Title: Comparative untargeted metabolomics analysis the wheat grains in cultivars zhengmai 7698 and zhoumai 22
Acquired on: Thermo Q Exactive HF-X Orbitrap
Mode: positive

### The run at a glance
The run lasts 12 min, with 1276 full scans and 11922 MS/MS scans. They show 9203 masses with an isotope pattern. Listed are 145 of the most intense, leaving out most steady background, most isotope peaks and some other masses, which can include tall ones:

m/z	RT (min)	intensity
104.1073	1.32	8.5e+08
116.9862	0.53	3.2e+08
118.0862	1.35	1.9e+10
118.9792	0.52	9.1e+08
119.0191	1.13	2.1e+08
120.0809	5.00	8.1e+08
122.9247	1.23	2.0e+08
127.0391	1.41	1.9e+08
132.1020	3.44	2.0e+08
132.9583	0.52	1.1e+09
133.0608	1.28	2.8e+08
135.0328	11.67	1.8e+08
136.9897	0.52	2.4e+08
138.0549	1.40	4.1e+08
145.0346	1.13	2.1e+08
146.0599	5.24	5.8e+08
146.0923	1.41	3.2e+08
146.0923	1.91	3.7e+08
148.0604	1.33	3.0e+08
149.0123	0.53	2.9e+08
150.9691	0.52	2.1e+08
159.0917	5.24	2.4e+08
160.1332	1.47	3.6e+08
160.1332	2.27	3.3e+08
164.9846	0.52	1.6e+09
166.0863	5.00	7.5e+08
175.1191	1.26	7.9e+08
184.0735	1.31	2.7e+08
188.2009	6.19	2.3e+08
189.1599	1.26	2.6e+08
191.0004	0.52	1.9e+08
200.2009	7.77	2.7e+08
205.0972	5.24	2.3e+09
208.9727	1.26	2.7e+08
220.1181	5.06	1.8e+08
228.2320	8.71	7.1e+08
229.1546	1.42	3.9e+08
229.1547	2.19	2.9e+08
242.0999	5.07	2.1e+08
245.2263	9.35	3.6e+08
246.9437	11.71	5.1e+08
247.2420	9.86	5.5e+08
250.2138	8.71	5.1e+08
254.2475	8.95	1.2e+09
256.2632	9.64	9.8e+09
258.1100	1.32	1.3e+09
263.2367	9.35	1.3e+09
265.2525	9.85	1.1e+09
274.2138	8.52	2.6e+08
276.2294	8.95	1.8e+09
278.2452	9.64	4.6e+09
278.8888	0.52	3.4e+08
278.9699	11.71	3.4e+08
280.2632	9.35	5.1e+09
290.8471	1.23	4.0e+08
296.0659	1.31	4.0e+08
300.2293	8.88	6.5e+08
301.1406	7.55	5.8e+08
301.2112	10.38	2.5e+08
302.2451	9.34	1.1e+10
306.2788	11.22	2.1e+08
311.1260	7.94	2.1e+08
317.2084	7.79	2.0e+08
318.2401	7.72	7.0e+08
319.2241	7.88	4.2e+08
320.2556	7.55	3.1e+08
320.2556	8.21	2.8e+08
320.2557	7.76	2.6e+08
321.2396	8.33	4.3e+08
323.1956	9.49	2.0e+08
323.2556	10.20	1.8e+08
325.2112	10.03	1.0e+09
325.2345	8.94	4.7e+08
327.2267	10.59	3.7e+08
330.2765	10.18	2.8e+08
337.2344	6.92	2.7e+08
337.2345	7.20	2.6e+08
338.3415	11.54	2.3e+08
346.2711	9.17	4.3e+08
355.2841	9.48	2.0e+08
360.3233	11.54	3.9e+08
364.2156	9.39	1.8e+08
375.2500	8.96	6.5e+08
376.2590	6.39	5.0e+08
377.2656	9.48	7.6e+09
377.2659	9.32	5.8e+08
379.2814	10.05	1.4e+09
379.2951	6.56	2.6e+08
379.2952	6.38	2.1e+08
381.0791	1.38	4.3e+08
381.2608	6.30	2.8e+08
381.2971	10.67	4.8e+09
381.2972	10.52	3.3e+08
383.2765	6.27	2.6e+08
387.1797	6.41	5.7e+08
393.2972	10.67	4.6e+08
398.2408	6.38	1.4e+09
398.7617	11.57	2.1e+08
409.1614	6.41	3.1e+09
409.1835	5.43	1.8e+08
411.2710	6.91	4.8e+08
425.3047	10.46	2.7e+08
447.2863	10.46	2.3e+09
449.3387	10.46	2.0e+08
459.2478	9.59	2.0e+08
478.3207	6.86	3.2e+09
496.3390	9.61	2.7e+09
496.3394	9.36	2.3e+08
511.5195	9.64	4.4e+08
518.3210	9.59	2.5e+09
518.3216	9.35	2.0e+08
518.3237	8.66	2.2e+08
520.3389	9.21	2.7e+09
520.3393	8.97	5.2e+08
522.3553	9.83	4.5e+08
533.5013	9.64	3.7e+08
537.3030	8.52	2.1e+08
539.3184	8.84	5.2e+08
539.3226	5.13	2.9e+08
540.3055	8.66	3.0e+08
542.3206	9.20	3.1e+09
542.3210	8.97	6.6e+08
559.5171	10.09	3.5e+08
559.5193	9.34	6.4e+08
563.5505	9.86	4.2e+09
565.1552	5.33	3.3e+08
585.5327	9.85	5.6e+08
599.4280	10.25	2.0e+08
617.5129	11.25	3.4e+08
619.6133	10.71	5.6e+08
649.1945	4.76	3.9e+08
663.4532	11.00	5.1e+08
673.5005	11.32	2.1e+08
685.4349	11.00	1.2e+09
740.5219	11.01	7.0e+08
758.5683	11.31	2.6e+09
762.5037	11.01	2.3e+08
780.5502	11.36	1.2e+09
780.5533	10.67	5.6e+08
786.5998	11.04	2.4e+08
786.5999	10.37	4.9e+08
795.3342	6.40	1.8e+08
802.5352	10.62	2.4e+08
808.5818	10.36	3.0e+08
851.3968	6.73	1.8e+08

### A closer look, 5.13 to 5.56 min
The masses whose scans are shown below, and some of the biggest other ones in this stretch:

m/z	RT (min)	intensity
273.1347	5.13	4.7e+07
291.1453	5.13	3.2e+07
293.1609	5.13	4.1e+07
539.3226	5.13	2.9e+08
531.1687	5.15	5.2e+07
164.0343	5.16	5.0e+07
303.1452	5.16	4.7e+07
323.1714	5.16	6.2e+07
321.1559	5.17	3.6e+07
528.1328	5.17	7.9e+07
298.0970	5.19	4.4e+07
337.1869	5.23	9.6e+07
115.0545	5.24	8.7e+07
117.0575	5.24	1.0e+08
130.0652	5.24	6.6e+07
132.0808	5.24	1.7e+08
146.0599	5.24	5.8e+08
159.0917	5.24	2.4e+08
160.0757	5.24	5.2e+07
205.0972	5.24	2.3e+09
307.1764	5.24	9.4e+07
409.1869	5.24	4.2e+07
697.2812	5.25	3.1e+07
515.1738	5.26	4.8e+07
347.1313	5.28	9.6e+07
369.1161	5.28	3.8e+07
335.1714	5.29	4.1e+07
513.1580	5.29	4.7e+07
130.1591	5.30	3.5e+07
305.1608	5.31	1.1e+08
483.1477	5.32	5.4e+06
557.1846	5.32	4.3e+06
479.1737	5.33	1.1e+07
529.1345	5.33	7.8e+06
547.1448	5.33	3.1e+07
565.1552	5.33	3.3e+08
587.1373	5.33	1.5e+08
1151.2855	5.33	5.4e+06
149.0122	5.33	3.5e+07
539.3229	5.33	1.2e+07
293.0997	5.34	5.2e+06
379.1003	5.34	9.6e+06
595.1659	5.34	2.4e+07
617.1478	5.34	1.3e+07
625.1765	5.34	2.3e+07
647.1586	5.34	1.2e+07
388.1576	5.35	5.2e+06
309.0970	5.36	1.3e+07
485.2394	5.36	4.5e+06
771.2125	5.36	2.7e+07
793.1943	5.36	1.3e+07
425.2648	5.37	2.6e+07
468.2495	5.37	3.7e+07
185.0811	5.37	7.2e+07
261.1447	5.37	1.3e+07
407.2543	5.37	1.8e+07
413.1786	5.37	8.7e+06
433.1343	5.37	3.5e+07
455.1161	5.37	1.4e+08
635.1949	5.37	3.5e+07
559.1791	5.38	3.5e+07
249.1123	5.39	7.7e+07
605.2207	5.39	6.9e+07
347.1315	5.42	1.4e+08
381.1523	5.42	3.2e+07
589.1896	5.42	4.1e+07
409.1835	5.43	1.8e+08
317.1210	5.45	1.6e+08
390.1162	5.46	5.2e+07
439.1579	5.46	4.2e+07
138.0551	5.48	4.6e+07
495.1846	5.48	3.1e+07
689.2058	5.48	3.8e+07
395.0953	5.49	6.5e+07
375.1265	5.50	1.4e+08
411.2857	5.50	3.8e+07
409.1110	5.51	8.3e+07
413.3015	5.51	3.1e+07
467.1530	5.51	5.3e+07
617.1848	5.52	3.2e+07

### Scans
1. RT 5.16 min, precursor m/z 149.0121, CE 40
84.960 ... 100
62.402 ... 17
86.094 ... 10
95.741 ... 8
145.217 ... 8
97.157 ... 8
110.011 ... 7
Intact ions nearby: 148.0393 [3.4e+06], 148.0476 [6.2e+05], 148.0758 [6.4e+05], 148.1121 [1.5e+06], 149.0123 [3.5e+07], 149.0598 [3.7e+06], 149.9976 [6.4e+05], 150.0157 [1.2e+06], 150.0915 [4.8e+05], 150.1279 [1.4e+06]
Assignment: Probably not a sample metabolite as such: calcium adduct ion, CaC3H9O4+. This scan alone may not settle the call. Estimated probability 0.94.

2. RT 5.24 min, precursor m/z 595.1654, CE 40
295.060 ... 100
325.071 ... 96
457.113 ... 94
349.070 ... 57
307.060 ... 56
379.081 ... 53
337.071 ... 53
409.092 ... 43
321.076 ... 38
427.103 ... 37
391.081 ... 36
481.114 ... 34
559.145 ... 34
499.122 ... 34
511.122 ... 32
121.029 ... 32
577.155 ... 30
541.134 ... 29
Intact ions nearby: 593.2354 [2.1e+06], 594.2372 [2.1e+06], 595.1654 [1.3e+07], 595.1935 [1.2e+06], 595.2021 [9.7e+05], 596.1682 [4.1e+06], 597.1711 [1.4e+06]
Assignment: Neutral formula C27H30O15 ([M+H]+); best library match Vicenin 2, SMILES O=c1cc(-c2ccc(O)cc2)oc2c(C3OC(CO)C(O)C(O)C3O)c(O)c(C3OC(CO)C(O)C(O)C3O)c(O)c12. Alternative with the same formula: 5,7-dihydroxy-3-(4-hydroxyphenyl)-6,8-bis[3,4,5-trihydroxy-6-(hydroxymethyl)oxan-2-yl]chromen-4-one (O=c1c(-c2ccc(O)cc2)coc2c(C3OC(CO)C(O)C(O)C3O)c(O)c(C3OC(CO)C(O)C(O)C3O)c(O)c12). Class: Flavonoids.
Assigned peaks: 121.029 C7H5O2+; 295.060 C17H11O5+; 307.060 C18H11O5+; 321.076 C19H13O5+; 325.071 C18H13O6+; 337.071 C19H13O6+; 427.103 C22H19O9+ loss of C5H12O6; 457.113 C23H21O10+ loss of C4H10O5; 481.114 C25H21O10+; 541.134 C27H25O12+ loss of 3 H2O; 559.145 C27H27O13+ loss of 2 H2O; 577.155 C27H29O14+ loss of H2O

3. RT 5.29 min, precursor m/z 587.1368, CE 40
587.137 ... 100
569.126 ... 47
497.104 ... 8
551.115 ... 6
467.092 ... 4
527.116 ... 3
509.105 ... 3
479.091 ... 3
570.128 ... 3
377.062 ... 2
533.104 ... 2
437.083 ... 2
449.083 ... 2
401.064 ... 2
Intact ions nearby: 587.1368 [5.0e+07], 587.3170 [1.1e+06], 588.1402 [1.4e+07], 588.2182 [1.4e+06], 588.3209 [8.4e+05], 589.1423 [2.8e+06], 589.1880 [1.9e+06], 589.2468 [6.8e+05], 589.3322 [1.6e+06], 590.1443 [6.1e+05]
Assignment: Isoschaftoside, O=c1cc(-c2ccc(O)cc2)oc2c(C3OC(CO)C(O)C(O)C3O)c(O)c(C3OCC(O)C(O)C3O)c(O)c12 or a close isomer (C26H28O14, [M+Na]+). Estimated probability 0.91. Likely class: Flavonoids. This ion alone may not settle the call.
Assigned peaks: 509.105 C24H22NaO11+ loss of C2H6O3; 527.116 C24H24NaO12+ loss of C2H4O2; 569.126 C26H26NaO13+ loss of H2O; 587.137 C26H28NaO14+ (precursor)

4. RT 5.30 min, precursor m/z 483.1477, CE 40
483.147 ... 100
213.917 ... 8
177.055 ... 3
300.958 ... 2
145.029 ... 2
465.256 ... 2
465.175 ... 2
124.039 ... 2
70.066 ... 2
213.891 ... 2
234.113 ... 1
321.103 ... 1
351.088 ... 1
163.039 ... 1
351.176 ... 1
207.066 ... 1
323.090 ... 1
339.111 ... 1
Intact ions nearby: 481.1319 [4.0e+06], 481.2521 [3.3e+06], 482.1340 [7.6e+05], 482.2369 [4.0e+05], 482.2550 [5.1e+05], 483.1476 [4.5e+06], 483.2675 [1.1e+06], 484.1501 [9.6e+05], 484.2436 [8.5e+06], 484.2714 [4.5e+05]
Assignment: Fragments with one fitting formula: 70.066 C4H8N+.

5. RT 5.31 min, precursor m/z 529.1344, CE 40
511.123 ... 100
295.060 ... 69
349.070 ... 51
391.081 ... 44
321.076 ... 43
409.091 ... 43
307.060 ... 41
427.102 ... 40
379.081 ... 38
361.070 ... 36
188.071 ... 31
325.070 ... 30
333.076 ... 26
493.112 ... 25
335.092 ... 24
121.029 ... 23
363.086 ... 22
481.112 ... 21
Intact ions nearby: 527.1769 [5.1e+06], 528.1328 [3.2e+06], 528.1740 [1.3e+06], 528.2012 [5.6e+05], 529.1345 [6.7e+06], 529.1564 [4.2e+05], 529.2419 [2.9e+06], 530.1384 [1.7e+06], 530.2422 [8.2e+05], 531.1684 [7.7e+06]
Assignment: No annotation.

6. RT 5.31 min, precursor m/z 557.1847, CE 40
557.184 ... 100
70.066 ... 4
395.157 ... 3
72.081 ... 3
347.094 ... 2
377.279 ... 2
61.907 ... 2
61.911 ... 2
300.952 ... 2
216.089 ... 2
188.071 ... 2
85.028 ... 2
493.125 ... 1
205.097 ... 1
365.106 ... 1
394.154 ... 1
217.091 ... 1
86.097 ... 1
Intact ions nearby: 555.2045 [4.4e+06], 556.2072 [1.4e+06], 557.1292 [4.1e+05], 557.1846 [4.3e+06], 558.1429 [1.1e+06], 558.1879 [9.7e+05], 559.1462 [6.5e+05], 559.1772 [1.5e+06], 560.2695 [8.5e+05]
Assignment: Fragments with one fitting formula: 86.097 C5H12N+, 85.028 C4H5O2+, 72.081 C4H10N+, 70.066 C4H8N+.

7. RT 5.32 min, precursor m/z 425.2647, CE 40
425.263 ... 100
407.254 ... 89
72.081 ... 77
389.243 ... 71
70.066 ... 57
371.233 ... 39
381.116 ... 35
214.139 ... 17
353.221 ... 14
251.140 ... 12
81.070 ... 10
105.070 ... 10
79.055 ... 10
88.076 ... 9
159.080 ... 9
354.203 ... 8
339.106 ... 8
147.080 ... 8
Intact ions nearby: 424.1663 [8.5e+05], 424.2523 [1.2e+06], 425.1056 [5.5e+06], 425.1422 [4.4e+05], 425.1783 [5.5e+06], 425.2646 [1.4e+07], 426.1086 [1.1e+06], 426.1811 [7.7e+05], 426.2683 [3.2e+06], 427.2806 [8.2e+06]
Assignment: C22H37N2O6+; most likely C22H36N2O6 as [M+H]+. No structure assigned. Estimated probability 0.91.
Assigned peaks: 70.066 C4H8N+; 72.081 C4H10N+; 79.055 C6H7+; 81.070 C6H9+; 88.076 C4H10NO+; 105.070 C8H9+; 147.080 C10H11O+; 159.080 C11H11O+; 251.140 C13H19N2O3+ loss of C9H18O3; 353.221 C19H31NO5+•; 371.233 C22H31N2O3+ loss of 3 H2O; 389.243 C22H33N2O4+ loss of 2 H2O; 407.254 C22H35N2O5+ loss of H2O; 425.263 C22H37N2O6+ (precursor)

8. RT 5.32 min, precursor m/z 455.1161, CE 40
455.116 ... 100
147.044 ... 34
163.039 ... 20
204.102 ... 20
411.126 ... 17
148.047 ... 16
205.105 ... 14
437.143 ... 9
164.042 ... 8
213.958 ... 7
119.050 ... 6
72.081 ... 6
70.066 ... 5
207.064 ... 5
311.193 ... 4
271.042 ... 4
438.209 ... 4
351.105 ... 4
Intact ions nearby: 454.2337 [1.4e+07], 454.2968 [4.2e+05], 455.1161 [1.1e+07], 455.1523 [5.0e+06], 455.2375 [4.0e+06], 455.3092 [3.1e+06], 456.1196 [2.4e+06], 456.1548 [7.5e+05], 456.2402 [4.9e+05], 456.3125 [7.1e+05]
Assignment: Mass differences fit CO2 to 411.126. Fragments with one fitting formula: 72.081 C4H10N+, 70.066 C4H8N+. The spectrum may be mixed.

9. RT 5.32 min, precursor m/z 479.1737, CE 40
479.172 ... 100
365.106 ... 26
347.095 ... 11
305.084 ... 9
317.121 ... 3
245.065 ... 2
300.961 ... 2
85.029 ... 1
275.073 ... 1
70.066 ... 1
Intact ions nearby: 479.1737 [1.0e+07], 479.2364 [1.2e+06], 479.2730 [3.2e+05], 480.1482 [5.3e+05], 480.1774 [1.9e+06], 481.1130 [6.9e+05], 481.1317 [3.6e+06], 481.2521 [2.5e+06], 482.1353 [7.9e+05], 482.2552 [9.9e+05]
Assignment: Mass differences fit C6H10O5 to 317.121. Fragments with one fitting formula: 85.029 C4H5O2+.

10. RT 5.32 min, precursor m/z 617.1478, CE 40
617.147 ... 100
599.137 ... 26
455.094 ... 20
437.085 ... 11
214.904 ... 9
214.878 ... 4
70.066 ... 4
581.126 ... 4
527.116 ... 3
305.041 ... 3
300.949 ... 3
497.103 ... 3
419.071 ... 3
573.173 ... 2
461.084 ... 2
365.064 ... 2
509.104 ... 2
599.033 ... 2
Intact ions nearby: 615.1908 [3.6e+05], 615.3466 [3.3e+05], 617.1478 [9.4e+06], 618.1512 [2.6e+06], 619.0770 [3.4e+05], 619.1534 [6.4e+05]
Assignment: Elutes with scan 2, and together they fit one molecule, C27H30O15, as [M+H]+ there and [M+Na]+ here. Without that clue: Mass differences fit C6H12O6 to 437.085. Fragments with one fitting formula: 70.066 C4H8N+.

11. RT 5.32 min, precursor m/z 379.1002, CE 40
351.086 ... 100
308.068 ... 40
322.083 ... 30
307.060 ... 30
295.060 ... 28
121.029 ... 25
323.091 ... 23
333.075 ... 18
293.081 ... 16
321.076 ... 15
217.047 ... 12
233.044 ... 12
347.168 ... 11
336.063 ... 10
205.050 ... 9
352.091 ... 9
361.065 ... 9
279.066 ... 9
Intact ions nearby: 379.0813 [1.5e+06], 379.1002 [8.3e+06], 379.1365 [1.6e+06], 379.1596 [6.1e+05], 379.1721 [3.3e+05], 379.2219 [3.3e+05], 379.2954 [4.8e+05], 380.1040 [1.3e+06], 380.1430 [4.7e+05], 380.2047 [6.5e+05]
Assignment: Mass differences fit C6H10O5 to 217.047.

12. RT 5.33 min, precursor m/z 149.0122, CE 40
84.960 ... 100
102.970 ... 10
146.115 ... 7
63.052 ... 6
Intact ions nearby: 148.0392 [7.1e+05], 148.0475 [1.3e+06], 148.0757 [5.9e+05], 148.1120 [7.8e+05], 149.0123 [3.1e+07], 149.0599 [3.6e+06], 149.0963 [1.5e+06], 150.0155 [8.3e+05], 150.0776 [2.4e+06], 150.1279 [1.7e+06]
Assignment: Reads as inorganic or metal-containing ion. Estimated probability 0.65.

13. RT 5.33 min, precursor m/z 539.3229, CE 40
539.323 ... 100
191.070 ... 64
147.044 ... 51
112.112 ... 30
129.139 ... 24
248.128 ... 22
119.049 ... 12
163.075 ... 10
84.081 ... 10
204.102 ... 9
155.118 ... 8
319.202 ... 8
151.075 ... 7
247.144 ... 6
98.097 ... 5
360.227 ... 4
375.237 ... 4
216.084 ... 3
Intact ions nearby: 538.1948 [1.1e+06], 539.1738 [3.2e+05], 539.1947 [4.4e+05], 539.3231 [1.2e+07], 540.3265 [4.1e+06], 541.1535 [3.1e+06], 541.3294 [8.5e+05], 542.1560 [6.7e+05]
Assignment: C30H43N4O5+; most likely C30H42N4O5 as [M+H]+. No structure assigned. Estimated probability 0.95.
Assigned peaks: 84.081 C5H10N+; 98.097 C6H12N+; 112.112 C7H14N+; 119.049 C8H7O+; 129.139 C7H17N2+; 147.044 C9H7O2+; 151.075 C9H11O2+; 155.118 C8H15N2O+; 163.075 C10H11O2+; 191.070 C11H11O3+; 204.102 C12H14NO2+; 247.144 C14H19N2O2+; 248.128 C14H18NO3+; 319.202 C18H27N2O3+; 539.323 C30H43N4O5+ (precursor)
Possible structures for C30H42N4O5 [M+H]+ (probability): COc1ccc(C=CC(=O)N2CCCCNCCCNC(c3ccc(O)cc3)CC(=O)NCCC2)cc1OC (in silico), p=0.13; not listed, p=0.87

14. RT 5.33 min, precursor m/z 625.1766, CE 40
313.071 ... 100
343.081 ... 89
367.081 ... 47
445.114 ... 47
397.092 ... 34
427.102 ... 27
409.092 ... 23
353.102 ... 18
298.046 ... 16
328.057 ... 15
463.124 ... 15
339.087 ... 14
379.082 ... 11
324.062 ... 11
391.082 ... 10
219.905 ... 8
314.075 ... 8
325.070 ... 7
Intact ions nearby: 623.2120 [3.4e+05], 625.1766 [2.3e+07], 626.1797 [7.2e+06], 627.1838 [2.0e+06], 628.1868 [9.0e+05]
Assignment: Ion formula C28H33O16+; adduct and structure open. Estimated probability 1.00. Likely class: Flavonoids.
Assigned peaks: 313.071 C17H13O6+; 324.062 C18H12O6+•; 328.057 C17H12O7+•; 339.087 C19H15O6+; 343.081 C18H15O7+; 353.102 C20H17O6+; 367.081 C20H15O7+; 397.092 C21H17O8+; 427.102 C22H19O9+ loss of C6H14O7; 445.114 C22H21O10+ loss of C6H12O6; 463.124 C22H23O11+ loss of C6H10O5

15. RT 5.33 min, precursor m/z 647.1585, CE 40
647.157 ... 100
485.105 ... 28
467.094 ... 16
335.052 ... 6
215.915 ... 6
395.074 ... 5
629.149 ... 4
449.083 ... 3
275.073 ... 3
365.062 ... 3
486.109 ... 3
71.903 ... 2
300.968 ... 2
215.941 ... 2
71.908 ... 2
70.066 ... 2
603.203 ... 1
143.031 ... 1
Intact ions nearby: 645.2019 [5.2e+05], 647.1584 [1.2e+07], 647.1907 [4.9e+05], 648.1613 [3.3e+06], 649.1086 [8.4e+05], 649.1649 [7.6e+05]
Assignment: Tentatively COc1cc(-c2cc(=O)c3c(O)c(C4OC(CO)C(O)C(O)C4O)c(O)cc3o2)ccc1OC1OC(CO)C(O)C(O)C1O or a related isomer (C28H32O16, [M+Na]+). Estimated probability 0.52. Likely class: Flavonoids.
Assigned peaks: 143.031 C4H8NaO4+; 275.073 C9H16NaO8+; 335.052 C17H12NaO6+; 395.074 C19H16NaO8+; 467.094 C22H20NaO10+ loss of C6H12O6; 485.105 C22H22NaO11+ loss of C6H10O5; 629.149 C28H30NaO15+ loss of H2O; 647.157 C28H32NaO16+ (precursor)

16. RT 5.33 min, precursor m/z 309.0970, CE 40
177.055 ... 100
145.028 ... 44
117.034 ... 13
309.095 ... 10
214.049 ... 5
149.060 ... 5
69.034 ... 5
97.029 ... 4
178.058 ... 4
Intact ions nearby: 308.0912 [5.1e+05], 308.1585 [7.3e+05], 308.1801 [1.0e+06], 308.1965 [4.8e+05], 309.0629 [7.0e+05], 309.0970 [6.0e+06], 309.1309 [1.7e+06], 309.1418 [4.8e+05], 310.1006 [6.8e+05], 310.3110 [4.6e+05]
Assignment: C15H17O7+; most likely C15H16O7 as [M+H]+. No structure assigned. Estimated probability 0.87. Likely class: Cinnamic acids and derivatives.
Assigned peaks: 69.034 C4H5O+; 97.029 C5H5O2+; 117.034 C8H5O+ loss of C7H12O6; 145.028 C9H5O2+ loss of C6H12O5; 149.060 C9H9O2+ loss of C6H8O5; 177.055 C10H9O3+ loss of C5H8O4; 309.095 C15H17O7+ (precursor)

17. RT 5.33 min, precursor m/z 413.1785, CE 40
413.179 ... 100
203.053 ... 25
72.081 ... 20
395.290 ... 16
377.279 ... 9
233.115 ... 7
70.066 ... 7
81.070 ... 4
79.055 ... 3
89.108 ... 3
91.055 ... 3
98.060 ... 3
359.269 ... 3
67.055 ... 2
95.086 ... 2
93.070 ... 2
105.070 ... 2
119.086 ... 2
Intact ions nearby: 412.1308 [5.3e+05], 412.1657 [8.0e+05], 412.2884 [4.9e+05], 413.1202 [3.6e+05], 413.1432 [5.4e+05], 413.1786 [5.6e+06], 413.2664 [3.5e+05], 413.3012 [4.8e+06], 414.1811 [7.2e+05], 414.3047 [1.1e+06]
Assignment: Mass differences fit C6H12O6 to 233.115. Fragments with one fitting formula: 119.086 C9H11+, 105.070 C8H9+, 98.060 C5H8NO+, 95.086 C7H11+, 93.070 C7H9+, 91.055 C7H7+, 89.108 C4H13N2+, 81.070 C6H9+, 79.055 C6H7+, 72.081 C4H10N+, 70.066 C4H8N+, 67.055 C5H7+. The spectrum may be mixed.

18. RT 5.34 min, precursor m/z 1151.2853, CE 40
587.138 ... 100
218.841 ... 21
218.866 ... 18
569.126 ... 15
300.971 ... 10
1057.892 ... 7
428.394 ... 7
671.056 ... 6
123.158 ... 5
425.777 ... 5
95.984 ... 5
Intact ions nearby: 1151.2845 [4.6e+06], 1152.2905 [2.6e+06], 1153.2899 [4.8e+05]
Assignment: Appears at about the same time as scan 3, and the two masses fit one molecule, C26H28O14, as [M+Na]+ there and [2M+Na]+ here. So this ion is probably C52H56NaO28+.

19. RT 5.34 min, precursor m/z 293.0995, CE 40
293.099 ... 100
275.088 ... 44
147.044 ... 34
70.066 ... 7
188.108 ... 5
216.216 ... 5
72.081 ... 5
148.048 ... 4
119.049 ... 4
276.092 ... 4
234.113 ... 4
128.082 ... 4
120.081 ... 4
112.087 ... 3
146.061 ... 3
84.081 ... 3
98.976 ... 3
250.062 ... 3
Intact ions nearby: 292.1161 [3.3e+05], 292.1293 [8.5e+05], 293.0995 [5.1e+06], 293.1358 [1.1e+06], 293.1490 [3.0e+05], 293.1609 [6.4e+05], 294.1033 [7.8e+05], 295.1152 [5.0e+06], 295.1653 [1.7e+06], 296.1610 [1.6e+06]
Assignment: Ion formula C11H13N6O4+; adduct and structure open. This ion alone may not settle the call. Estimated probability 0.90.
Assigned peaks: 70.066 C4H8N+; 84.081 C5H10N+; 112.087 C5H10N3+ loss of C6H3N3O4; 120.081 C8H10N+ loss of C3H3N5O4; 128.082 C5H10N3O+ loss of C6H3N3O3; 275.088 C11H11N6O3+ loss of H2O; 293.099 C11H13N6O4+ (precursor)

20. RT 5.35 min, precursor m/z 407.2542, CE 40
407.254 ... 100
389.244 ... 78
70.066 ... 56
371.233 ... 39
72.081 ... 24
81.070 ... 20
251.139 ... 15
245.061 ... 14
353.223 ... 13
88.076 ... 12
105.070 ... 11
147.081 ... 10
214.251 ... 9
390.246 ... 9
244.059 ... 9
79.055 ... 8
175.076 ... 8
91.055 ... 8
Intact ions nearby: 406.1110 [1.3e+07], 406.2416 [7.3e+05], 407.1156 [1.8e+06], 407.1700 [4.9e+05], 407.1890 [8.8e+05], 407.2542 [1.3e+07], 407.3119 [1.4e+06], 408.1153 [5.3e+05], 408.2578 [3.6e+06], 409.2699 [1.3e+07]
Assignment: Appears at about the same time as scan 7, and together they fit one molecule, C22H36N2O6, as [M+H]+ there and [M+H-H2O]+ here. So this ion is probably C22H35N2O5+.
Assigned peaks: 70.066 C4H8N+; 72.081 C4H10N+; 79.055 C6H7+; 81.070 C6H9+; 88.076 C4H10NO+; 91.055 C7H7+; 105.070 C8H9+; 147.081 C10H11O+; 175.076 C11H11O2+; 251.139 C13H19N2O3+ loss of C9H16O2; 353.223 C22H29N2O2+ loss of 3 H2O; 371.233 C22H31N2O3+ loss of 2 H2O; 389.244 C22H33N2O4+ loss of H2O; 407.254 C22H35N2O5+ (precursor)

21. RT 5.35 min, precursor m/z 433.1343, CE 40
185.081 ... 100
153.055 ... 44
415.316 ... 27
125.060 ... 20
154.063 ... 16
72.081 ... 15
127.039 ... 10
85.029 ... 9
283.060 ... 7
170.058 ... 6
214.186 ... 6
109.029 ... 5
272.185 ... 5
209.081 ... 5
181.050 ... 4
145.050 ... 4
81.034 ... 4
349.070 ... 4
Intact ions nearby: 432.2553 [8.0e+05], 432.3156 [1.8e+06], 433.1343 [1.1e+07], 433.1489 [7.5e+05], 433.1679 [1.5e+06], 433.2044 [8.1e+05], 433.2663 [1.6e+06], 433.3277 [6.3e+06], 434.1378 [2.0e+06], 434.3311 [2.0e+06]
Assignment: C18H25O12+; most likely C18H24O12 as [M+H]+. No structure assigned. Estimated probability 0.96.
Assigned peaks: 81.034 C5H5O+; 85.029 C4H5O2+; 109.029 C6H5O2+; 125.060 C7H9O2+; 127.039 C6H7O3+; 145.050 C6H9O4+; 153.055 C8H9O3+; 154.063 C8H10O3+•; 181.050 C9H9O4+; 185.081 C9H13O4+; 209.081 C11H13O4+; 283.060 C16H11O5+

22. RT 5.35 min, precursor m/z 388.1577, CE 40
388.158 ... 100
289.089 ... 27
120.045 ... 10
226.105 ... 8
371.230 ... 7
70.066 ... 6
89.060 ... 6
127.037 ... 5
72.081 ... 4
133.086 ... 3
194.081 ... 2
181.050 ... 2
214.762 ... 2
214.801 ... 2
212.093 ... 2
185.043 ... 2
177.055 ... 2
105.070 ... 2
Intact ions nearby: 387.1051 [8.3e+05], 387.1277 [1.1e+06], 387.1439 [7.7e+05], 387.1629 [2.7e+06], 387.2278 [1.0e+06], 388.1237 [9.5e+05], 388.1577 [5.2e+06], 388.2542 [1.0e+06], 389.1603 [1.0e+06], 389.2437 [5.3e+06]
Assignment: Ion formula C15H27NNaO9+; adduct and structure open. This ion alone may not settle the call. Estimated probability 0.93.
Assigned peaks: 70.066 C4H8N+; 72.081 C4H10N+; 89.060 C4H9O2+; 105.070 C8H9+; 120.045 C7H6NO+; 127.037 C4H8NaO3+; 133.086 C6H13O3+; 177.055 C10H9O3+; 181.050 C9H9O4+; 185.043 C6H10NaO5+; 212.093 C10H14NO4+; 226.105 C9H17NNaO4+ loss of C6H10O5; 289.089 C10H18NaO8+ loss of C5H9NO; 388.158 C15H27NNaO9+ (precursor)

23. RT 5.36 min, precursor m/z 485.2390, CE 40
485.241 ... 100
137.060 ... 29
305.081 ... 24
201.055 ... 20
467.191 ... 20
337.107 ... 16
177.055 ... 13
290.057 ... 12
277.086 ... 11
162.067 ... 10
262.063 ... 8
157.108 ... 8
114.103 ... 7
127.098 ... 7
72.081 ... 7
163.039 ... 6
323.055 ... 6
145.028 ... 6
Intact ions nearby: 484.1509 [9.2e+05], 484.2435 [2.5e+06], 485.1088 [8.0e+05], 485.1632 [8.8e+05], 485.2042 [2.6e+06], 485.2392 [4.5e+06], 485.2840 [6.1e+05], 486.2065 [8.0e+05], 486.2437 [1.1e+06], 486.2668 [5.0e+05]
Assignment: Best ion formula, uncertain: C25H33N4O6+. This ion alone may not settle the call. Estimated probability 0.74. The spectrum may be mixed.
Assigned peaks: 72.081 C4H10N+; 114.103 C5H12N3+; 127.098 C5H11N4+; 137.060 C8H9O2+; 145.028 C9H5O2+; 157.108 C6H13N4O+; 162.067 C8H8N3O+; 163.039 C9H7O3+; 177.055 C10H9O3+; 201.055 C12H9O3+; 262.063 C15H8N3O2+; 277.086 C18H13O3+; 337.107 C20H17O5+ loss of C5H16N4O; 485.241 C25H33N4O6+ (precursor)

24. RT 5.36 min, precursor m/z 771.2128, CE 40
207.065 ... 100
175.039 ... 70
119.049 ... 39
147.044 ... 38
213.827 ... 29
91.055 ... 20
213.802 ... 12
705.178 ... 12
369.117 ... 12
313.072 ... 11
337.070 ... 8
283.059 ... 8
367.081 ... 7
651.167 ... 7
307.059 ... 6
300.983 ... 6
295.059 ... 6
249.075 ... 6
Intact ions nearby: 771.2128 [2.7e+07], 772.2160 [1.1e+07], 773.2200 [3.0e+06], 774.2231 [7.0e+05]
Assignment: Ion formula C37H39O18+; adduct and structure open. Estimated probability 0.99. Likely class: Flavonoids.
Assigned peaks: 91.055 C7H7+; 119.049 C8H7O+; 147.044 C9H7O2+; 175.039 C10H7O3+; 207.065 C11H11O4+; 313.072 C17H13O6+

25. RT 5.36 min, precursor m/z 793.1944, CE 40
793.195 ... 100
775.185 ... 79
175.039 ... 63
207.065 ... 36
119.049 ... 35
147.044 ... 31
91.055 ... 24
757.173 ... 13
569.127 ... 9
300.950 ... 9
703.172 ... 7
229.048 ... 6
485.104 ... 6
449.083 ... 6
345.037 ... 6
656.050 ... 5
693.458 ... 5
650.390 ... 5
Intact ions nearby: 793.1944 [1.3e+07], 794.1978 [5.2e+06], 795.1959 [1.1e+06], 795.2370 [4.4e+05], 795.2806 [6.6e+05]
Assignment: Tentatively COc1cc(C=CC(=O)OC2C(c3c(O)c(C4OCC(O)C(O)C4O)c(O)c4c(=O)cc(-c5ccc(O)cc5)oc34)OC(CO)C(O)C2O)cc(OC)c1O or a related isomer (C37H38O18, [M+Na]+). Estimated probability 0.52. Likely class: Flavonoids.
Assigned peaks: 91.055 C7H7+; 119.049 C8H7O+; 147.044 C9H7O2+; 175.039 C10H7O3+; 207.065 C11H11O4+; 229.048 C11H10NaO4+; 345.037 C18H10NaO6+; 569.127 C26H26NaO13+; 775.185 C37H36NaO17+ loss of H2O; 793.195 C37H38NaO18+ (precursor)

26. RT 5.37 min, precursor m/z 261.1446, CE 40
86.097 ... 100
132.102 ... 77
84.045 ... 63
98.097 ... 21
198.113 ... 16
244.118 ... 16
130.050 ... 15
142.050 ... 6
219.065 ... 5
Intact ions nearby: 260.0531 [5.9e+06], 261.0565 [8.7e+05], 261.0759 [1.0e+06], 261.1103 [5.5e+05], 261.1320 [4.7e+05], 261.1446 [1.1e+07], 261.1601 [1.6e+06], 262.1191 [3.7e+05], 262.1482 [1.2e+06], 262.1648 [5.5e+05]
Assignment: [M+H]+, C11H20N2O5, CC(C)CC(NC(=O)CCC(N)C(=O)O)C(=O)O, gamma-Glutamylleucine [level 2] Isomers are not excluded. (Carboxylic acids and derivatives).
Assigned peaks: 84.045 C4H6NO+ loss of C7H15NO4; 86.097 C5H12N+ loss of C6H9NO5; 130.050 C5H8NO3+ loss of C6H13NO2; 132.102 C6H14NO2+ loss of C5H7NO3; 142.050 C6H8NO3+ loss of C5H13NO2; 198.113 C10H16NO3+ loss of CH5NO2; 244.118 C11H18NO5+ loss of NH3

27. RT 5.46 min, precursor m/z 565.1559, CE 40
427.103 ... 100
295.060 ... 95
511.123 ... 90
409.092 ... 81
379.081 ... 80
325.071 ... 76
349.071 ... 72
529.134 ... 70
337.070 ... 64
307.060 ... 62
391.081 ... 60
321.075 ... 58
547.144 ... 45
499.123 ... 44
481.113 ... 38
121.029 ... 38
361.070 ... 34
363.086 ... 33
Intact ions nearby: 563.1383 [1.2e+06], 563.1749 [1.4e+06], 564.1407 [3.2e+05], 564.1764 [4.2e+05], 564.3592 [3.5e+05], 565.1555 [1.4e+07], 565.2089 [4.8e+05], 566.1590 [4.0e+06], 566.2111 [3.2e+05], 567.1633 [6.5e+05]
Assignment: Elutes with scan 3, and together they fit one molecule, C26H28O14, as [M+Na]+ there and [M+H]+ here. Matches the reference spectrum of Isoschaftoside. Formula C26H28O14, ion [M+H]+, structure O=c1cc(-c2ccc(O)cc2)oc2c(C3OC(CO)C(O)C(O)C3O)c(O)c(C3OCC(O)C(O)C3O)c(O)c12. The isomer Schaftoside (O=c1cc(-c2ccc(O)cc2)oc2c(C3OCC(O)C(O)C3O)c(O)c(C3OC(CO)C(O)C(O)C3O)c(O)c12) fits about as well.
Assigned peaks: 121.029 C7H5O2+; 295.060 C17H11O5+; 307.060 C18H11O5+; 321.075 C19H13O5+; 325.071 C18H13O6+; 427.103 C22H19O9+ loss of C4H10O5; 481.113 C25H21O10+; 499.123 C25H23O11+; 511.123 C26H23O11+ loss of 3 H2O; 529.134 C26H25O12+ loss of 2 H2O; 547.144 C26H27O13+ loss of H2O

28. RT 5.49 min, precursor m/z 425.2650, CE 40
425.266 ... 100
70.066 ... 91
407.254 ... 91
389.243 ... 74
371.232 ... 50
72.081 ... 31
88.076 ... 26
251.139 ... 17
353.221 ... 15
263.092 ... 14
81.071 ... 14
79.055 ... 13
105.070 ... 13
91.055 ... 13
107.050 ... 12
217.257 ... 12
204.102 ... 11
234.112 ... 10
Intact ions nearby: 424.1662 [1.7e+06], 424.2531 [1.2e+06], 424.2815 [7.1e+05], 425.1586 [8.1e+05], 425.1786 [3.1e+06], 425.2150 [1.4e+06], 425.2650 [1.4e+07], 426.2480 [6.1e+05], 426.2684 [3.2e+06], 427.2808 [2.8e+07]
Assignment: Ion formula C22H37N2O6+; adduct and structure open. Estimated probability 0.93.
Assigned peaks: 70.066 C4H8N+; 72.081 C4H10N+; 79.055 C6H7+; 81.071 C6H9+; 88.076 C4H10NO+; 91.055 C7H7+; 105.070 C8H9+; 107.050 C7H7O+; 204.102 C12H14NO2+; 251.139 C13H19N2O3+ loss of C9H18O3; 353.221 C19H31NO5+•; 371.232 C22H31N2O3+ loss of 3 H2O; 389.243 C22H33N2O4+ loss of 2 H2O; 407.254 C22H35N2O5+ loss of H2O; 425.266 C22H37N2O6+ (precursor)

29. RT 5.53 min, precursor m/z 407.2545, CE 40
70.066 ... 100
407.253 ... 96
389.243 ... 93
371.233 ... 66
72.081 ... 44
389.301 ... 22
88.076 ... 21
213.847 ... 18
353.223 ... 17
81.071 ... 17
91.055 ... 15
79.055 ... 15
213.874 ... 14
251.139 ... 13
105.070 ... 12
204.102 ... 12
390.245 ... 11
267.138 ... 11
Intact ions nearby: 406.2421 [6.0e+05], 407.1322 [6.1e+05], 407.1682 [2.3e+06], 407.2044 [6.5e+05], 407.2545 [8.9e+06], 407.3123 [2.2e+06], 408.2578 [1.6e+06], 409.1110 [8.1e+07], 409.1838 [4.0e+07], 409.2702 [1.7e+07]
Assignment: This mass peaks at the same time as that of scan 7, and together they fit one molecule, C22H36N2O6, as [M+H]+ there and [M+H-H2O]+ here. So this ion is probably C22H35N2O5+.
Assigned peaks: 70.066 C4H8N+; 72.081 C4H10N+; 79.055 C6H7+; 81.071 C6H9+; 88.076 C4H10NO+; 91.055 C7H7+; 105.070 C8H9+; 204.102 C12H14NO2+; 251.139 C13H19N2O3+ loss of C9H16O2; 353.223 C22H29N2O2+ loss of 3 H2O; 371.233 C22H31N2O3+ loss of 2 H2O; 389.243 C22H33N2O4+ loss of H2O; 407.253 C22H35N2O5+ (precursor)

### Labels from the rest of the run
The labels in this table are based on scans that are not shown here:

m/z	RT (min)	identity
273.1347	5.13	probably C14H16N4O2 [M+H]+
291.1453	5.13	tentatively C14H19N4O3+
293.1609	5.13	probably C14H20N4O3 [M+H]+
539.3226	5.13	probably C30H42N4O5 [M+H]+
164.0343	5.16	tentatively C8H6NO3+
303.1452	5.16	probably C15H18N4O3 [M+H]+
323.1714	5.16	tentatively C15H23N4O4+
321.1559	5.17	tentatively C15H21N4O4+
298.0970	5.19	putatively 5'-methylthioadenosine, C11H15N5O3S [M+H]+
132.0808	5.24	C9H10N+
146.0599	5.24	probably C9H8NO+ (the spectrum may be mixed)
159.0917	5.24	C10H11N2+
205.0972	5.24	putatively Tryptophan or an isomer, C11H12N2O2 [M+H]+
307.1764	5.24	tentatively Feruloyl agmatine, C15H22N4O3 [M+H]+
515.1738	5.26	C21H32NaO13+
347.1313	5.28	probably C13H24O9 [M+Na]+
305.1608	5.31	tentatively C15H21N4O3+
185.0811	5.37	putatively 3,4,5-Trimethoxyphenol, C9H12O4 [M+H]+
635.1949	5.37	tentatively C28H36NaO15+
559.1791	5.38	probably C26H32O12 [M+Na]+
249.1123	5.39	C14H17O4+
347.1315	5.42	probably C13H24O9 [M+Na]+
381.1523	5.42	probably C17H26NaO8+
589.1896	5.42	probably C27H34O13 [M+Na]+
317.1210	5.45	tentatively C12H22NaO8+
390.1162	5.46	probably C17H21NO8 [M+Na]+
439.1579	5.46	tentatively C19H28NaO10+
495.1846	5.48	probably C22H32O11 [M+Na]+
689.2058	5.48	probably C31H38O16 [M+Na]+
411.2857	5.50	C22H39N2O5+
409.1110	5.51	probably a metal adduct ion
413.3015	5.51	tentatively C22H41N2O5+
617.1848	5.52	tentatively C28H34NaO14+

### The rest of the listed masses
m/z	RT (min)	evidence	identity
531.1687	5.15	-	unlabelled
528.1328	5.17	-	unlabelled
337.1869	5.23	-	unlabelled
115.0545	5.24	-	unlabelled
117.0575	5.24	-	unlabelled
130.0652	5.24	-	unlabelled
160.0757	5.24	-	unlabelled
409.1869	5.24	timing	probably [2M+H]+ of the molecule that gives 205.0972 (putatively Tryptophan or an isomer)
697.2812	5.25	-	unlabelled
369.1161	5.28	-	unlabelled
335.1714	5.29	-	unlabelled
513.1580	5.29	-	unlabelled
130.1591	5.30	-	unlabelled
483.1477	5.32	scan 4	unlabelled
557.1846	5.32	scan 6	unlabelled
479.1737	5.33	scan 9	unlabelled
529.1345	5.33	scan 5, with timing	probably [M+H-2H2O]+ of the molecule that gives 565.1552 (putatively Isoschaftoside or an isomer)
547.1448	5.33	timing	probably [M+H-H2O]+ of the molecule that gives 565.1552 (putatively Isoschaftoside or an isomer)
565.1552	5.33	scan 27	putatively Isoschaftoside or an isomer, C26H28O14 [M+H]+
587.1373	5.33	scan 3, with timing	probably [M+Na]+ of the molecule that gives 565.1552 (putatively Isoschaftoside or an isomer)
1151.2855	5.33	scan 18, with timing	probably [2M+Na]+ of the molecule that gives 565.1552 (putatively Isoschaftoside or an isomer)
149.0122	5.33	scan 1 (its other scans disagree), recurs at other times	probably a calcium adduct ion (perhaps background, or a peak's tail)
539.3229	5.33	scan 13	probably C30H42N4O5 [M+H]+
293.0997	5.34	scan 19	probably C11H13N6O4+
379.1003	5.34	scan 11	unlabelled
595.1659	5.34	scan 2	putatively Vicenin 2 or an isomer, C27H30O15 [M+H]+
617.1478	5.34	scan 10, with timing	probably [M+Na]+ of the molecule that gives 595.1659 (putatively Vicenin 2 or an isomer)
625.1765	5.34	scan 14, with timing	probably [M+H]+ of the molecule that gives 647.1586 (C28H32O16)
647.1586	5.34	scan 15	tentatively COc1cc(-c2cc(=O)c3c(O)c(C4OC(CO)C(O)C(O)C4O)c(O)cc3o2)ccc1OC1OC(CO)C(O)C(O)C1O or an isomer, C28H32O16 [M+Na]+
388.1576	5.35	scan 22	probably C15H27NNaO9+
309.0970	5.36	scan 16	probably C15H16O7 [M+H]+
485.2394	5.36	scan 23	tentatively C25H33N4O6+ (the spectrum may be mixed)
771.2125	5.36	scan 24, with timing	probably [M+H]+ of the molecule that gives 793.1943 (C37H38O18)
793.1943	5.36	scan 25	tentatively COc1cc(C=CC(=O)OC2C(c3c(O)c(C4OCC(O)C(O)C4O)c(O)c4c(=O)cc(-c5ccc(O)cc5)oc34)OC(CO)C(O)C2O)cc(OC)c1O or an isomer, C37H38O18 [M+Na]+
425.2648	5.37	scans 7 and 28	probably C22H36N2O6 [M+H]+
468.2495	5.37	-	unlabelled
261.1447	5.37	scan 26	putatively gamma-Glutamylleucine or an isomer, C11H20N2O5 [M+H]+
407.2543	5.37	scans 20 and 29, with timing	probably [M+H-H2O]+ of the molecule that gives 425.2648 (C22H36N2O6)
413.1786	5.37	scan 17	unlabelled
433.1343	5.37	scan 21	probably C18H24O12 [M+H]+
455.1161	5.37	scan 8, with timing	probably [M+Na]+ of the molecule that gives 433.1343 (C18H24O12)
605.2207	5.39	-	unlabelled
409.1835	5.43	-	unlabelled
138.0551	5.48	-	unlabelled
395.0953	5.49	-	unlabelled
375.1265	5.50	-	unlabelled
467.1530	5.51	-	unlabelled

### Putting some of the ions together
- At 5.24 min, 2 masses probably come from one molecule, putatively Tryptophan or an isomer (C11H12N2O2): 205.0972 [M+H]+ and 409.1869 [2M+H]+.
- At 5.33 min, 5 masses probably come from one molecule, putatively Isoschaftoside or an isomer (C26H28O14): 565.1552 [M+H]+, 587.1373 [M+Na]+, 547.1448 [M+H-H2O]+, 529.1345 [M+H-2H2O]+ and 1151.2855 [2M+Na]+.
- At 5.34 min, 2 masses probably come from one molecule, putatively Vicenin 2 or an isomer (C27H30O15): 595.1659 [M+H]+ and 617.1478 [M+Na]+.
- At 5.34 min, 2 masses probably come from one molecule, tentatively COc1cc(-c2cc(=O)c3c(O)c(C4OC(CO)C(O)C(O)C4O)c(O)cc3o2)ccc1OC1OC(CO)C(O)C(O)C1O or an isomer (C28H32O16): 647.1586 [M+Na]+ and 625.1765 [M+H]+.
- At 5.36 min, 2 masses probably come from one molecule, tentatively COc1cc(C=CC(=O)OC2C(c3c(O)c(C4OCC(O)C(O)C4O)c(O)c4c(=O)cc(-c5ccc(O)cc5)oc34)OC(CO)C(O)C2O)cc(OC)c1O or an isomer (C37H38O18): 793.1943 [M+Na]+ and 771.2125 [M+H]+.
- At 5.37 min, 2 masses probably come from one molecule, C22H36N2O6: 425.2648 [M+H]+ and 407.2543 [M+H-H2O]+.
- At 5.37 min, 2 masses probably come from one molecule, C18H24O12: 433.1343 [M+H]+ and 455.1161 [M+Na]+.